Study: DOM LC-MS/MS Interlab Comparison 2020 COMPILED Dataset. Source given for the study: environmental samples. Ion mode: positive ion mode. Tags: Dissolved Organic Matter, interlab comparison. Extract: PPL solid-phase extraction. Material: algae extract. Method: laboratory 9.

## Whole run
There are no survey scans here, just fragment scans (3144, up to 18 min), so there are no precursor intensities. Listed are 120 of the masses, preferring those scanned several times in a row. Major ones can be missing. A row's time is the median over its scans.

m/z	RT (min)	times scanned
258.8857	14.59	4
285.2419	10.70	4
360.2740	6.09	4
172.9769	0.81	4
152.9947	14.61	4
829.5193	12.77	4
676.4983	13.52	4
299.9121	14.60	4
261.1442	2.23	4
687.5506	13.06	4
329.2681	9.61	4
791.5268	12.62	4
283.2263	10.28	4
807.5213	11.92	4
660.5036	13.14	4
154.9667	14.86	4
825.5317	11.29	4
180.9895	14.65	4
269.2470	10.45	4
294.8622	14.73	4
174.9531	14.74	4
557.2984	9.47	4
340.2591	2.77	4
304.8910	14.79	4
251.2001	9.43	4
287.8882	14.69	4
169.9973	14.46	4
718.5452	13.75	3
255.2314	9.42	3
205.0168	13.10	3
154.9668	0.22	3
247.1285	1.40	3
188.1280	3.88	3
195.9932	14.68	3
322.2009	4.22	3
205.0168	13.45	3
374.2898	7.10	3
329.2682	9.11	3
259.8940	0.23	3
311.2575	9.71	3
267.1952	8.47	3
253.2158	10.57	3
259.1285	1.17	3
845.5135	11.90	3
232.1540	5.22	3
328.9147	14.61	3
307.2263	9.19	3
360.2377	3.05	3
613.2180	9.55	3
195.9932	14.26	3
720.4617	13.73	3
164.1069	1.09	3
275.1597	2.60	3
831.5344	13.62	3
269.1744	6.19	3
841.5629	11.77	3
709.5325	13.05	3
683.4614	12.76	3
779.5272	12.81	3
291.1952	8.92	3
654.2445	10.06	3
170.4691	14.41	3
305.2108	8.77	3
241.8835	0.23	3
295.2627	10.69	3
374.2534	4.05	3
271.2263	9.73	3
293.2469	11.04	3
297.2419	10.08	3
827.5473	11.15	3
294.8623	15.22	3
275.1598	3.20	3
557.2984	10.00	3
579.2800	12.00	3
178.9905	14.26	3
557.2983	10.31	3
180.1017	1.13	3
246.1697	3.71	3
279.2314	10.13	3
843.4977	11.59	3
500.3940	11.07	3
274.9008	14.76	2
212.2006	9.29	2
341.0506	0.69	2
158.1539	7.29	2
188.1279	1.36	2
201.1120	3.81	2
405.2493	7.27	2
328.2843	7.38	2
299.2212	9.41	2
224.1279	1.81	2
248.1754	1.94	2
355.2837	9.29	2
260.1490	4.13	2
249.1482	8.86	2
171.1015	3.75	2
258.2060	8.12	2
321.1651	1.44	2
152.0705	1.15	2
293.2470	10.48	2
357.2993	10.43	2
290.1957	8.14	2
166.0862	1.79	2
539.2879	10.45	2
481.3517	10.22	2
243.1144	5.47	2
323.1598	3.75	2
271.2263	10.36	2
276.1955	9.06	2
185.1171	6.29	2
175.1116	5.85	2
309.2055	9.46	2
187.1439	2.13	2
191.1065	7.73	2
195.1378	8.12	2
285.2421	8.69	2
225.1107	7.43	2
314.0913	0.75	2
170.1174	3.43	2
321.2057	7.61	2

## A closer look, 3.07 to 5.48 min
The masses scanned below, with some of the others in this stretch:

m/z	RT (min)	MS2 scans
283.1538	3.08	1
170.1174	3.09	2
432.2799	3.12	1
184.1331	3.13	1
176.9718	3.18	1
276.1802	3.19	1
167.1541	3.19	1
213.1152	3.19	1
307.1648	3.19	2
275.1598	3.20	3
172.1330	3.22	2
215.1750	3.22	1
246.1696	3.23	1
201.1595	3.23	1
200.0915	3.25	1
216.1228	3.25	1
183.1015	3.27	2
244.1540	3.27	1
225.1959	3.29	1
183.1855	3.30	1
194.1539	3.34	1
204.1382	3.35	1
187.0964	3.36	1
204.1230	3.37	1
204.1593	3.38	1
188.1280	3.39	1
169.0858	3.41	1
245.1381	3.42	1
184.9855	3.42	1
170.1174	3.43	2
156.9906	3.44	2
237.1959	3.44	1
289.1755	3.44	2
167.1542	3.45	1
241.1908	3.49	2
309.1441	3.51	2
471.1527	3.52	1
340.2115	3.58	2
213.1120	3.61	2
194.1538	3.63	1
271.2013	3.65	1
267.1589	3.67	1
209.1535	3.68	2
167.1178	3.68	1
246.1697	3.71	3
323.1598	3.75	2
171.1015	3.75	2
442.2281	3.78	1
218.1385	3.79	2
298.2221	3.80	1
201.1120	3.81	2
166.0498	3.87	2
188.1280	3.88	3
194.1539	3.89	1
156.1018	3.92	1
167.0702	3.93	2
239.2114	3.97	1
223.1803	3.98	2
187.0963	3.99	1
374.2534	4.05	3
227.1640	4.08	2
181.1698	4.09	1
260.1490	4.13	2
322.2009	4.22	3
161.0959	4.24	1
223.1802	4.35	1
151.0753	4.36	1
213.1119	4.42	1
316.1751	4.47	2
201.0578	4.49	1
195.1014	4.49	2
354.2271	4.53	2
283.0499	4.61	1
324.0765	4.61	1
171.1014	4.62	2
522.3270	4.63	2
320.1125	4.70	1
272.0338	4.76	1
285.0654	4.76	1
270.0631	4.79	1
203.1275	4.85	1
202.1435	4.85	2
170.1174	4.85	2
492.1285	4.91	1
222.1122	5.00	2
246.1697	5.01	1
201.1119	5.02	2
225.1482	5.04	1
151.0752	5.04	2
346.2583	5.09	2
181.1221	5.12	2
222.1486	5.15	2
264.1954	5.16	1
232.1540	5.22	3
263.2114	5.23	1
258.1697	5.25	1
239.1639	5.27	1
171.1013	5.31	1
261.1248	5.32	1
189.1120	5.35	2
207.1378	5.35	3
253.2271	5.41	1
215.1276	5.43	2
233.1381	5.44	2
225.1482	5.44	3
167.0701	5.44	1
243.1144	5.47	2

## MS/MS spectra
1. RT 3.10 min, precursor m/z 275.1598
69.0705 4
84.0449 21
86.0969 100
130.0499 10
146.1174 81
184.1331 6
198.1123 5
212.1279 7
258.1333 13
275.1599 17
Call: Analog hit: gamma-Glutamylleucine | CC(C)CC(NC(=O)CCC(N)C(=O)O)C(=O)O | [M+H]+ | delta +14.0157 | +CH2. 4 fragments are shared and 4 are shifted. Ion C12H23N2O5+, neutral C12H22N2O5. Likely change: one more CH2 (methylated form or homolog).
Peaks:
84.0449 C4H6NO+ loss of C8H17NO4
86.0969 C5H12N+ loss of C7H11NO5
130.0499 C5H8NO3+ loss of C7H15NO2
146.1174 C7H16NO2+ loss of C5H7NO3
184.1331 C10H18NO2+ loss of C2H5NO3
198.1123 C10H16NO3+ loss of C2H7NO2
212.1279 C11H18NO3+ loss of CH5NO2
258.1333 C12H20NO5+ loss of NH3
275.1599 C12H23N2O5+ (precursor)

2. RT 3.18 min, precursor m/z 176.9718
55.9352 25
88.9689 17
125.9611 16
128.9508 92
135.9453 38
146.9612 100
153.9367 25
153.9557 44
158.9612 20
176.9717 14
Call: Reads as inorganic or metal-containing ion.

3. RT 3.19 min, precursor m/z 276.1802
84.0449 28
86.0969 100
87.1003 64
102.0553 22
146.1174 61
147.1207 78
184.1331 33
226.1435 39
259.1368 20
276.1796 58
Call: Ion C13H26NO5+, likely [M+H]+ of C13H25NO5; structure open.
Peaks:
84.0449 C4H6NO+ loss of C9H20O4
86.0969 C5H12N+ loss of C8H14O5
102.0553 C4H8NO2+ loss of C9H18O3
146.1174 C7H16NO2+ loss of C6H10O3
184.1331 C10H18NO2+ loss of C3H8O3
226.1435 C12H20NO3+
276.1796 C13H26NO5+ (precursor)

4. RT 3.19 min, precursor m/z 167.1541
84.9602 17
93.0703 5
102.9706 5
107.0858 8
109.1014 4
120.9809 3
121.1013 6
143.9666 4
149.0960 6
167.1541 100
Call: The ion is C10H19N2+. Another ion of the same compound would help confirm this.

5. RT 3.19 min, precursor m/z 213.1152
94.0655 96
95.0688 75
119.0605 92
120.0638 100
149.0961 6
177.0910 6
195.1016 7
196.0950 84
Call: Small ions: 119.0605 C7H7N2+, 94.0655 C6H8N+.

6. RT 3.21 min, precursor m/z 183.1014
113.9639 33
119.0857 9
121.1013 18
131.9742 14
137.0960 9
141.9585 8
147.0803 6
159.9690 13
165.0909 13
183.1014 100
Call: The ion is C10H15O3+.
Peaks:
119.0857 C9H11+ loss of CH2O2 + H2O
121.1013 C9H13+ loss of CH2O3
137.0960 C9H13O+ loss of CH2O2
147.0803 C10H11O+ loss of 2 H2O
165.0909 C10H13O2+ loss of H2O
183.1014 C10H15O3+ (precursor)

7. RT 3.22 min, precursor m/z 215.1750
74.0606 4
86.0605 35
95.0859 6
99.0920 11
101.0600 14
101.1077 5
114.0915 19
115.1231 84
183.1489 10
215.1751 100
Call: Ion C11H23N2O2+, likely [M+H]+ of C11H22N2O2; structure open.
Peaks:
74.0606 C3H8NO+ loss of C8H15NO
86.0605 C4H8NO+ loss of C7H15NO
95.0859 C7H11+ loss of C4H12N2O2
99.0920 C5H11N2+ loss of C6H12O2
101.0600 C5H9O2+ loss of C6H14N2
101.1077 C5H13N2+ loss of C6H10O2
114.0915 C6H12NO+ loss of C5H11NO
115.1231 C6H15N2+ loss of C5H8O2
183.1489 C10H19N2O+ loss of CH4O
215.1751 C11H23N2O2+ (precursor)

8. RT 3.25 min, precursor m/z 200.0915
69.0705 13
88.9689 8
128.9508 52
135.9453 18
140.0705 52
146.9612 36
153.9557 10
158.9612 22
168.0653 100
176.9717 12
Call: The ion is C9H14NO4+. This scan alone may not settle the call.
Peaks:
69.0705 C5H9+ loss of C4H5NO4
140.0705 C7H10NO2+ loss of C2H4O2
168.0653 C8H10NO3+ loss of CH4O

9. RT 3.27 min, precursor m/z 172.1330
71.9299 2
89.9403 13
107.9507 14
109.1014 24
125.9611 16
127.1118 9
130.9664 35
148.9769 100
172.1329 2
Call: The ion is C9H18NO2+. Some main peaks are unassigned, so the spectrum may be mixed.

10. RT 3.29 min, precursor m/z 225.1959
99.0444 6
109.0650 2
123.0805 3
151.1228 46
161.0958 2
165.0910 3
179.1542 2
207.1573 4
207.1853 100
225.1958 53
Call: Ion C13H25N2O+, likely [M+H]+ of C13H24N2O; structure open.
Peaks:
151.1228 C9H15N2+ loss of C4H10O
207.1853 C13H23N2+ loss of H2O
225.1958 C13H25N2O+ (precursor)

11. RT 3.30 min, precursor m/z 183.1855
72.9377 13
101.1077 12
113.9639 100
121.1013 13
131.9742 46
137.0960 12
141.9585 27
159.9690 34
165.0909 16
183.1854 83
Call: Ion formula probably C11H23N2+. Another ion of the same compound would help confirm this. Some main peaks are unassigned, so the spectrum may be mixed.

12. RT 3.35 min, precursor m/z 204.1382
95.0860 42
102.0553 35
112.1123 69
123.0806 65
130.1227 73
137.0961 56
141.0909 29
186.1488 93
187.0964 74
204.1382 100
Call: Ion formula probably C13H18NO+. Possibly formed in the source.

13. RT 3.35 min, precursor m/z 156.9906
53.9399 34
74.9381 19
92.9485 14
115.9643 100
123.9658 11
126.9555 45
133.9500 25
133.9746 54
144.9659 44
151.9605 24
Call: Reads as inorganic or metal-containing ion.

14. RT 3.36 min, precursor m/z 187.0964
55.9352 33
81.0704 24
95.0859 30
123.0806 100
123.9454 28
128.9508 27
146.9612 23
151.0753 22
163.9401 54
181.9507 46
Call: Reads as inorganic or metal-containing ion.

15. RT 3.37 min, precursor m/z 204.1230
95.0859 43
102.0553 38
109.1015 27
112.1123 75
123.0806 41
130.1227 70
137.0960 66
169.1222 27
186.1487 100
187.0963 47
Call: Ion formula probably C9H18NO4+.
Peaks:
95.0859 C7H11+ loss of C2H7NO4
102.0553 C4H8NO2+ loss of C5H10O2
109.1015 C8H13+ loss of CH5NO4
112.1123 C7H14N+ loss of C2H4O4
123.0806 C8H11O+
130.1227 C7H16NO+ loss of C2H2O3
187.0963 C9H15O4+ loss of NH3

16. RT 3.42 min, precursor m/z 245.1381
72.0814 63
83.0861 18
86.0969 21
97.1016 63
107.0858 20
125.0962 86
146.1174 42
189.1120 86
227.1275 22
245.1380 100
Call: Mass differences fit H2O to 227.1275, C6H10O5 to 83.0861. Small ions: 125.0962 C8H13O+, 107.0858 C8H11+, 97.1016 C7H13+, 86.0969 C5H12N+, 83.0861 C6H11+.

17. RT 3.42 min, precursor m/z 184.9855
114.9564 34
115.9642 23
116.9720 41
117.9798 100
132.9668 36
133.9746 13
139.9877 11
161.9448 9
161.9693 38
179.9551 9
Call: Reads as inorganic or metal-containing ion.

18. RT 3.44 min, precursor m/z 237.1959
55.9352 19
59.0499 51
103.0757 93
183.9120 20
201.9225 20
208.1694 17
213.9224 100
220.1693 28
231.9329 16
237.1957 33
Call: Ion formula probably C14H25N2O+. Another ion of the same compound would help confirm this. Some main peaks are unassigned, so the spectrum may be mixed.

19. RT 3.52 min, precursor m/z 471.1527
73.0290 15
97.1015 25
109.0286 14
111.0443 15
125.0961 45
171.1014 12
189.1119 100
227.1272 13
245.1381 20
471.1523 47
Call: A weak lead: SQMG 9:1;O2, C18H32O13S, [M+H-H2O]+.
Peaks:
73.0290 C3H5O2+
97.1015 C7H13+
109.0286 C6H5O2+
111.0443 C6H7O2+
125.0961 C8H13O+
171.1014 C9H15O3+
189.1119 C9H17O4+
227.1272 C12H19O4+
245.1381 C12H21O5+
471.1523 C18H31O12S+ (precursor)

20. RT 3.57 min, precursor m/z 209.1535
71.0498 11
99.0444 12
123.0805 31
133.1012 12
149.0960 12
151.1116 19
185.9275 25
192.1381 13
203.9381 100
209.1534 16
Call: The ion is C13H21O2+.

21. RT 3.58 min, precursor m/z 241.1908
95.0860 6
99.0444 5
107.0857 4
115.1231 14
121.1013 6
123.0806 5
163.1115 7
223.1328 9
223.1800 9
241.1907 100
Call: Ion formula probably C13H25N2O2+.
Peaks:
95.0860 C7H11+ loss of C6H14N2O2
99.0444 C5H7O2+ loss of C8H18N2
107.0857 C8H11+ loss of C5H14N2O2
115.1231 C6H15N2+ loss of C7H10O2
121.1013 C9H13+ loss of C4H12N2O2
123.0806 C8H11O+ loss of C5H14N2O
163.1115 C11H15O+
223.1800 C13H23N2O+ loss of H2O
241.1907 C13H25N2O2+ (precursor)

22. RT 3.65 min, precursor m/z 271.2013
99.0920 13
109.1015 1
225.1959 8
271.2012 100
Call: Ion C14H27N2O3+, likely [M+H]+ of C14H26N2O3; structure open.
Peaks:
99.0920 C5H11N2+ loss of C9H16O3
109.1015 C8H13+ loss of C6H14N2O3
225.1959 C13H25N2O+ loss of CH2O2
271.2012 C14H27N2O3+ (precursor)

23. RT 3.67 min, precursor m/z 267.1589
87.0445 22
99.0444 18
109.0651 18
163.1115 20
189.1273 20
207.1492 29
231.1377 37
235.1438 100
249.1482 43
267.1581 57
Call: Ion C15H23O4+, likely [M+H]+ of C15H22O4; structure open.
Peaks:
87.0445 C4H7O2+ loss of C11H16O2
99.0444 C5H7O2+ loss of C10H16O2
109.0651 C7H9O+ loss of C8H14O3
163.1115 C11H15O+ loss of C4H8O3
189.1273 C13H17O+ loss of C2H6O3
231.1377 C15H19O2+ loss of 2 H2O
249.1482 C15H21O3+ loss of H2O
267.1581 C15H23O4+ (precursor)

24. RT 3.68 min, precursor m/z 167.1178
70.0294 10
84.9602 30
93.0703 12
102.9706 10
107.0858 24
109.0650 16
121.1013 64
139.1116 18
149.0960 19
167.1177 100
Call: Ion formula probably C9H15N2O+.

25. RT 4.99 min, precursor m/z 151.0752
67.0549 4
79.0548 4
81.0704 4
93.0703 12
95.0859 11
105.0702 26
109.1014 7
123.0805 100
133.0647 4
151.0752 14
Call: The ion is C9H11O2+.
Peaks:
79.0548 C6H7+ loss of C3H4O2
93.0703 C7H9+ loss of C2H2O2
95.0859 C7H11+ loss of C2O2
105.0702 C8H9+ loss of CH2O2
123.0805 C8H11O+ loss of CO
133.0647 C9H9O+ loss of H2O
151.0752 C9H11O2+ (precursor)

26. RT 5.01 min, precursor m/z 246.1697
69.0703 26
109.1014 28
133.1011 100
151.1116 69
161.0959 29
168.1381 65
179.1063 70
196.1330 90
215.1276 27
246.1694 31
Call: The ion is C12H24NO4+.
Peaks:
69.0703 C5H9+ loss of C7H15NO4
109.1014 C8H13+ loss of C4H11NO4
133.1011 C10H13+
151.1116 C10H15O+
161.0959 C11H13O+
168.1381 C10H18NO+ loss of C2H6O3
179.1063 C11H15O2+
196.1330 C11H18NO2+
215.1276 C11H19O4+ loss of CH5N
246.1694 C12H24NO4+ (precursor)

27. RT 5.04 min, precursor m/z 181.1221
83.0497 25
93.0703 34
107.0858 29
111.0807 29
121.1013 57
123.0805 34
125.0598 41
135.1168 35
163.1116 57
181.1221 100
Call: The ion is C11H17O2+.
Peaks:
83.0497 C5H7O+ loss of C6H10O
93.0703 C7H9+ loss of C4H8O2
107.0858 C8H11+ loss of C3H6O2
111.0807 C7H11O+ loss of C4H6O
121.1013 C9H13+ loss of C2H4O2
123.0805 C8H11O+ loss of C3H6O
125.0598 C7H9O2+ loss of C4H8
135.1168 C10H15+ loss of CH2O2
163.1116 C11H15O+ loss of H2O
181.1221 C11H17O2+ (precursor)

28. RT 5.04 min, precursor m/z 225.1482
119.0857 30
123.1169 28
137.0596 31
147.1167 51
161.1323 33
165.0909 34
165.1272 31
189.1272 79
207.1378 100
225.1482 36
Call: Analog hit: 2-(6-hydroxy-6-methyloctyl)-2H-furan-5-one | CCC(C)(O)CCCCCC1C=CC(=O)O1 | [M+H-H2O]+ | delta +15.9949 | +O. 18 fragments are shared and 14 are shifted. That gives C13H21O3+. Treat the relationship as a lead only.
Peaks:
119.0857 C9H11+ loss of C4H10O3
123.1169 C9H15+ loss of C4H6O3
137.0596 C8H9O2+ loss of C5H12O
147.1167 C11H15+ loss of C2H6O3
165.0909 C10H13O2+ loss of C3H8O
165.1272 C11H17O+ loss of C2H4O2
189.1272 C13H17O+ loss of 2 H2O
207.1378 C13H19O2+ loss of H2O
225.1482 C13H21O3+ (precursor)

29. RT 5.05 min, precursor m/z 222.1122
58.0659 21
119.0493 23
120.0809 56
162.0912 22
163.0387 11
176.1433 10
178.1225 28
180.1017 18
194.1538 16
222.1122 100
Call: Ion C12H16NO3+, likely [M+H]+ of C12H15NO3; structure open.
Peaks:
58.0659 C3H8N+ loss of C9H8O3
119.0493 C8H7O+ loss of C4H9NO2
120.0809 C8H10N+ loss of C4H6O3
162.0912 C10H12NO+ loss of C2H4O2
163.0387 C9H7O3+ loss of C3H9N
178.1225 C11H16NO+ loss of CO2
180.1017 C10H14NO2+ loss of C2H2O
222.1122 C12H16NO3+ (precursor)

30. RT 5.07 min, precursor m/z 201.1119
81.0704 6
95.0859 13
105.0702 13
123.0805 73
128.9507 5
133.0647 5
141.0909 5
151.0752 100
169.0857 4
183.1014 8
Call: The ion is C10H17O4+.
Peaks:
81.0704 C6H9+ loss of C4H8O4
95.0859 C7H11+ loss of C3H6O4
105.0702 C8H9+
123.0805 C8H11O+ loss of C2H6O3
133.0647 C9H9O+
141.0909 C8H13O2+ loss of C2H4O2
151.0752 C9H11O2+
169.0857 C9H13O3+ loss of CH4O
183.1014 C10H15O3+ loss of H2O

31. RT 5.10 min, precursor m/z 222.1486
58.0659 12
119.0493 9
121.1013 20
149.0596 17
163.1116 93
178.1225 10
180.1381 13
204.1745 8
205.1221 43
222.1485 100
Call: The ion is C13H20NO2+.
Peaks:
58.0659 C3H8N+ loss of C10H12O2
119.0493 C8H7O+ loss of C5H13NO
121.1013 C9H13+ loss of C4H7NO2
149.0596 C9H9O2+ loss of C4H11N
163.1116 C11H15O+ loss of C2H5NO
178.1225 C11H16NO+ loss of C2H4O
180.1381 C11H18NO+ loss of C2H2O
205.1221 C13H17O2+ loss of NH3
222.1485 C13H20NO2+ (precursor)

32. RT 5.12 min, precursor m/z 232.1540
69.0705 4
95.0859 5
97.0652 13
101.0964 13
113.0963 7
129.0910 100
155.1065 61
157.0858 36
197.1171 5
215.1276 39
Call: The ion is C11H22NO4+.
Peaks:
69.0705 C5H9+ loss of C6H13NO4
95.0859 C7H11+ loss of C4H11NO4
97.0652 C6H9O+ loss of C5H13NO3
101.0964 C6H13O+ loss of C5H9NO3
113.0963 C7H13O+ loss of C4H9NO3
129.0910 C7H13O2+ loss of C4H9NO2
155.1065 C9H15O2+ loss of C2H7NO2
157.0858 C8H13O3+ loss of C3H9NO
197.1171 C11H17O3+ loss of H2O + NH3
215.1276 C11H19O4+ loss of NH3

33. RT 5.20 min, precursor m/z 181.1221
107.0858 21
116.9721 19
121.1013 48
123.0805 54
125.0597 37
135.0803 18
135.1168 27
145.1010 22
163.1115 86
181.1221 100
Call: The ion is C11H17O2+.
Peaks:
107.0858 C8H11+ loss of C3H6O2
121.1013 C9H13+ loss of C2H4O2
123.0805 C8H11O+ loss of C3H6O
125.0597 C7H9O2+ loss of C4H8
135.0803 C9H11O+ loss of C2H6O
135.1168 C10H15+ loss of CH2O2
145.1010 C11H13+ loss of 2 H2O
163.1115 C11H15O+ loss of H2O
181.1221 C11H17O2+ (precursor)

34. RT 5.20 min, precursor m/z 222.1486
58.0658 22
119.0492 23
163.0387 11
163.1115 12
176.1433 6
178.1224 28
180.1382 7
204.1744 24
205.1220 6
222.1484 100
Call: The ion is C13H20NO2+.
Peaks:
58.0658 C3H8N+ loss of C10H12O2
119.0492 C8H7O+ loss of C5H13NO
163.1115 C11H15O+ loss of C2H5NO
176.1433 C12H18N+ loss of CH2O2
178.1224 C11H16NO+ loss of C2H4O
180.1382 C11H18NO+ loss of C2H2O
205.1220 C13H17O2+ loss of NH3
222.1484 C13H20NO2+ (precursor)

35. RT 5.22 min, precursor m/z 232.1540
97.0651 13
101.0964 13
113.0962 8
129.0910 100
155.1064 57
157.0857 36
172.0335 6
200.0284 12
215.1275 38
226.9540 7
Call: The ion is C11H22NO4+.
Peaks:
97.0651 C6H9O+ loss of C5H13NO3
101.0964 C6H13O+ loss of C5H9NO3
113.0962 C7H13O+ loss of C4H9NO3
129.0910 C7H13O2+ loss of C4H9NO2
155.1064 C9H15O2+ loss of C2H7NO2
157.0857 C8H13O3+ loss of C3H9NO
215.1275 C11H19O4+ loss of NH3

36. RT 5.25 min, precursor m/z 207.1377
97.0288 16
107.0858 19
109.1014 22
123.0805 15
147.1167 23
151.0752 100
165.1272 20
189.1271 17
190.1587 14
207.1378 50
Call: The ion is C13H19O2+.
Peaks:
97.0288 C5H5O2+ loss of C8H14
107.0858 C8H11+ loss of C5H8O2
109.1014 C8H13+ loss of C5H6O2
123.0805 C8H11O+ loss of C5H8O
147.1167 C11H15+ loss of C2H4O2
151.0752 C9H11O2+ loss of C4H8
165.1272 C11H17O+ loss of C2H2O
189.1271 C13H17O+ loss of H2O
207.1378 C13H19O2+ (precursor)

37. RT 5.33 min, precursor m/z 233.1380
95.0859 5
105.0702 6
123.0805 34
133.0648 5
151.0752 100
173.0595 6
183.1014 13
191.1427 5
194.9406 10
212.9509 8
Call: Ion C11H21O5+, likely [M+H]+ of C11H20O5; structure open.
Peaks:
95.0859 C7H11+ loss of C4H10O5
105.0702 C8H9+
123.0805 C8H11O+
133.0648 C9H9O+
151.0752 C9H11O2+
183.1014 C10H15O3+

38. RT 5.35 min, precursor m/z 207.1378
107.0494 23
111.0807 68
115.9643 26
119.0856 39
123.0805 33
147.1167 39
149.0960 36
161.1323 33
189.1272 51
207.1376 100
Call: The ion is C13H19O2+.
Peaks:
107.0494 C7H7O+ loss of C6H12O
111.0807 C7H11O+ loss of C6H8O
119.0856 C9H11+ loss of C4H8O2
123.0805 C8H11O+ loss of C5H8O
147.1167 C11H15+ loss of C2H4O2
149.0960 C10H13O+ loss of C3H6O
161.1323 C12H17+ loss of CH2O2
189.1272 C13H17O+ loss of H2O
207.1376 C13H19O2+ (precursor)

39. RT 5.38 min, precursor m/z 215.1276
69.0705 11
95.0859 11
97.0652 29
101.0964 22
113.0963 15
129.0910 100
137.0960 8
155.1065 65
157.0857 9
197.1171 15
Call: The ion is C11H19O4+.
Peaks:
69.0705 C5H9+ loss of C6H10O4
95.0859 C7H11+ loss of C4H8O4
97.0652 C6H9O+ loss of C5H10O3
101.0964 C6H13O+ loss of C5H6O3
113.0963 C7H13O+ loss of C4H6O3
129.0910 C7H13O2+ loss of C4H6O2
137.0960 C9H13O+ loss of C2H6O3
155.1065 C9H15O2+ loss of C2H4O2
157.0857 C8H13O3+ loss of C3H6O
197.1171 C11H17O3+ loss of H2O

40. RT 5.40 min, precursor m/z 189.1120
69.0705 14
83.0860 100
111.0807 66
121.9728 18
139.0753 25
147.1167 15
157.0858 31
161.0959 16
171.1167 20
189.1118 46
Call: The ion is C9H17O4+.
Peaks:
69.0705 C5H9+ loss of C4H8O4
83.0860 C6H11+ loss of C3H6O4
111.0807 C7H11O+ loss of C2H6O3
139.0753 C8H11O2+
157.0858 C8H13O3+ loss of CH4O
189.1118 C9H17O4+ (precursor)

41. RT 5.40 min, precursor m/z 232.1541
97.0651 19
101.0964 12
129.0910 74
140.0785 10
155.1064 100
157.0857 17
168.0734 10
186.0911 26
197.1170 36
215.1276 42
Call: The ion is C11H22NO4+.
Peaks:
97.0651 C6H9O+ loss of C5H13NO3
101.0964 C6H13O+ loss of C5H9NO3
129.0910 C7H13O2+ loss of C4H9NO2
155.1064 C9H15O2+ loss of C2H7NO2
157.0857 C8H13O3+ loss of C3H9NO
197.1170 C11H17O3+ loss of H2O + NH3
215.1276 C11H19O4+ loss of NH3

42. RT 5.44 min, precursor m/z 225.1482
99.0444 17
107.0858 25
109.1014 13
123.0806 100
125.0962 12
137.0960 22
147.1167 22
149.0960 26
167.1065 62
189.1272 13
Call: The ion is C13H21O3+.
Peaks:
99.0444 C5H7O2+ loss of C8H14O
107.0858 C8H11+ loss of C5H10O3
109.1014 C8H13+ loss of C5H8O3
123.0806 C8H11O+ loss of C5H10O2
125.0962 C8H13O+ loss of C5H8O2
137.0960 C9H13O+ loss of C4H8O2
147.1167 C11H15+ loss of C2H6O3
149.0960 C10H13O+ loss of C3H8O2
167.1065 C10H15O2+ loss of C3H6O
189.1272 C13H17O+ loss of 2 H2O

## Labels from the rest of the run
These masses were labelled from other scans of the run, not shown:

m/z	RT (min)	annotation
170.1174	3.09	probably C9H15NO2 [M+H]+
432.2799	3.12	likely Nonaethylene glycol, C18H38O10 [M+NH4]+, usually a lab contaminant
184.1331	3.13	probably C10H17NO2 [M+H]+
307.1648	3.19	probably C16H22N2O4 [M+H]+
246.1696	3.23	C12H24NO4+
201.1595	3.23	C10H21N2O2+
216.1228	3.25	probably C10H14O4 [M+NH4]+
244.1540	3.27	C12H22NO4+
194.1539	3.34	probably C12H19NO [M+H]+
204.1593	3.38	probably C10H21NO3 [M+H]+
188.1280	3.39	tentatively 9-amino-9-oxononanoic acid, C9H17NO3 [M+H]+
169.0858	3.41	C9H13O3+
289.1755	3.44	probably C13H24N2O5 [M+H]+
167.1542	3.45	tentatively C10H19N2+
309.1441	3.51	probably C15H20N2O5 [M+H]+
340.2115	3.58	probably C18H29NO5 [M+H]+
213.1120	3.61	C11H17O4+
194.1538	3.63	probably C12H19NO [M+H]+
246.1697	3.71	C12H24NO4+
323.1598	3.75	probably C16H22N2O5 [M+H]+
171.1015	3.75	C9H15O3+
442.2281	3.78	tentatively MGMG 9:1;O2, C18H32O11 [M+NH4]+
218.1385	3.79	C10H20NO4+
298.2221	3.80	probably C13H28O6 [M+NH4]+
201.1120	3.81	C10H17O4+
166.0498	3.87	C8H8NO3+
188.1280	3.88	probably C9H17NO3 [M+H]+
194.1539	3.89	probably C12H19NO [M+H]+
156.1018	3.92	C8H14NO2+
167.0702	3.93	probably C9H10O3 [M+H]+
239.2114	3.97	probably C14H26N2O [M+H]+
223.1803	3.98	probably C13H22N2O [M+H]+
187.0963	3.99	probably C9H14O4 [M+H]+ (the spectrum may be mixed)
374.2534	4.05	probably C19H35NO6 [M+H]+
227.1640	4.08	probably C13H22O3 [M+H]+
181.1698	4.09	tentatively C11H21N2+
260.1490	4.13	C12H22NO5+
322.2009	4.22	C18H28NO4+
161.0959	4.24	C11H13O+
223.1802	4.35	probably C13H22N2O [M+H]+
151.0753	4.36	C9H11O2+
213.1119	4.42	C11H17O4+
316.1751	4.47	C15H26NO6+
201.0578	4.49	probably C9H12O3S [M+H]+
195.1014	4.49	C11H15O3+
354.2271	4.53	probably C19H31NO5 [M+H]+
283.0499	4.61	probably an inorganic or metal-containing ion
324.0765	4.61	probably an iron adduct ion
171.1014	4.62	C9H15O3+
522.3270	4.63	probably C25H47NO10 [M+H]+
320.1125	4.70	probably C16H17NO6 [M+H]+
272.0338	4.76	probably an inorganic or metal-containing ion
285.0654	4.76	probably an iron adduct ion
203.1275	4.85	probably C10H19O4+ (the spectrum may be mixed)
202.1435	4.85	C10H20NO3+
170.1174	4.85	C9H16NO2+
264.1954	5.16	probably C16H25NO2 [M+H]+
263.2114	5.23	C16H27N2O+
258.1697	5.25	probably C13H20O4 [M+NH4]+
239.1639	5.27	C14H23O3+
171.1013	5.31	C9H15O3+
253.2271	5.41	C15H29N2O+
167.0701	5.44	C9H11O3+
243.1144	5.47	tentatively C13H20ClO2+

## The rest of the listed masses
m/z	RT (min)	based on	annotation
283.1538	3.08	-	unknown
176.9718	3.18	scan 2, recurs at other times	probably an inorganic or metal-containing ion (perhaps background, or a peak's tail)
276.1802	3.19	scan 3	probably C13H25NO5 [M+H]+
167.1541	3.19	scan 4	probably C10H19N2+
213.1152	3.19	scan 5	unknown
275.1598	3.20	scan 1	probably C12H22N2O5 [M+H]+
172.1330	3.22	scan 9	probably C9H18NO2+ (the spectrum may be mixed)
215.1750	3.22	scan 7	probably C11H22N2O2 [M+H]+
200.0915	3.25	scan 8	probably C9H14NO4+
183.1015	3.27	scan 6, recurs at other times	C10H15O3+ (perhaps background, or a peak's tail)
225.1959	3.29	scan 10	probably C13H24N2O [M+H]+
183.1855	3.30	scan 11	tentatively C11H23N2+ (the spectrum may be mixed)
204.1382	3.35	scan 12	tentatively C13H18NO+
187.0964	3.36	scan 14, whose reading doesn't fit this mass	unknown
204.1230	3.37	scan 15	tentatively C9H18NO4+
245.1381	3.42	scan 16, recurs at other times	unknown (perhaps background, or a peak's tail)
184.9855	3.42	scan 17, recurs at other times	probably an inorganic or metal-containing ion (perhaps background, or a peak's tail)
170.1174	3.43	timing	probably [M+H-H2O]+ of the molecule that gives 188.1280 (tentatively 9-amino-9-oxononanoic acid)
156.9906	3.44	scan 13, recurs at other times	probably an inorganic or metal-containing ion (perhaps background, or a peak's tail)
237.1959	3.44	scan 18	tentatively C14H25N2O+ (the spectrum may be mixed)
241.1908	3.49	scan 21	tentatively C13H25N2O2+
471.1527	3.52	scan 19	tentatively SQMG 9:1;O2, C18H32O13S [M+H-H2O]+
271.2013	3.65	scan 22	probably C14H26N2O3 [M+H]+
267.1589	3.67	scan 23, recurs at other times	probably C15H22O4 [M+H]+ (perhaps background, or a peak's tail)
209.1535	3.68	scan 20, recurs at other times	probably C13H21O2+ (perhaps background, or a peak's tail)
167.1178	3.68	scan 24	tentatively C9H15N2O+
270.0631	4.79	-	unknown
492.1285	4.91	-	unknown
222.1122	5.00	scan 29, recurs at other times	probably C12H15NO3 [M+H]+ (perhaps background, or a peak's tail)
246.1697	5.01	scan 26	C12H24NO4+
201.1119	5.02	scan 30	C10H17O4+
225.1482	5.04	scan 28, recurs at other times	C13H21O3+ (perhaps background, or a peak's tail)
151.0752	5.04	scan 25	C9H11O2+
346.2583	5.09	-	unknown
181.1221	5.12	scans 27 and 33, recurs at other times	C11H17O2+ (perhaps background, or a peak's tail)
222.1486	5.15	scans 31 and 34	C13H20NO2+
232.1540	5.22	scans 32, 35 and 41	C11H22NO4+
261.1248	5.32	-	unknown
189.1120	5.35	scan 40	C9H17O4+
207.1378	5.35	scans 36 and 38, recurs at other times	C13H19O2+ (perhaps background, or a peak's tail)
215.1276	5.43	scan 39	C11H19O4+
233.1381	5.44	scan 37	probably C11H20O5 [M+H]+
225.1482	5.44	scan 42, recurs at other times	C13H21O3+ (perhaps background, or a peak's tail)

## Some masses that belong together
- At 3.39 min, 2 masses probably come from one molecule, tentatively 9-amino-9-oxononanoic acid (C9H17NO3): 188.1280 [M+H]+ and 170.1174 [M+H-H2O]+.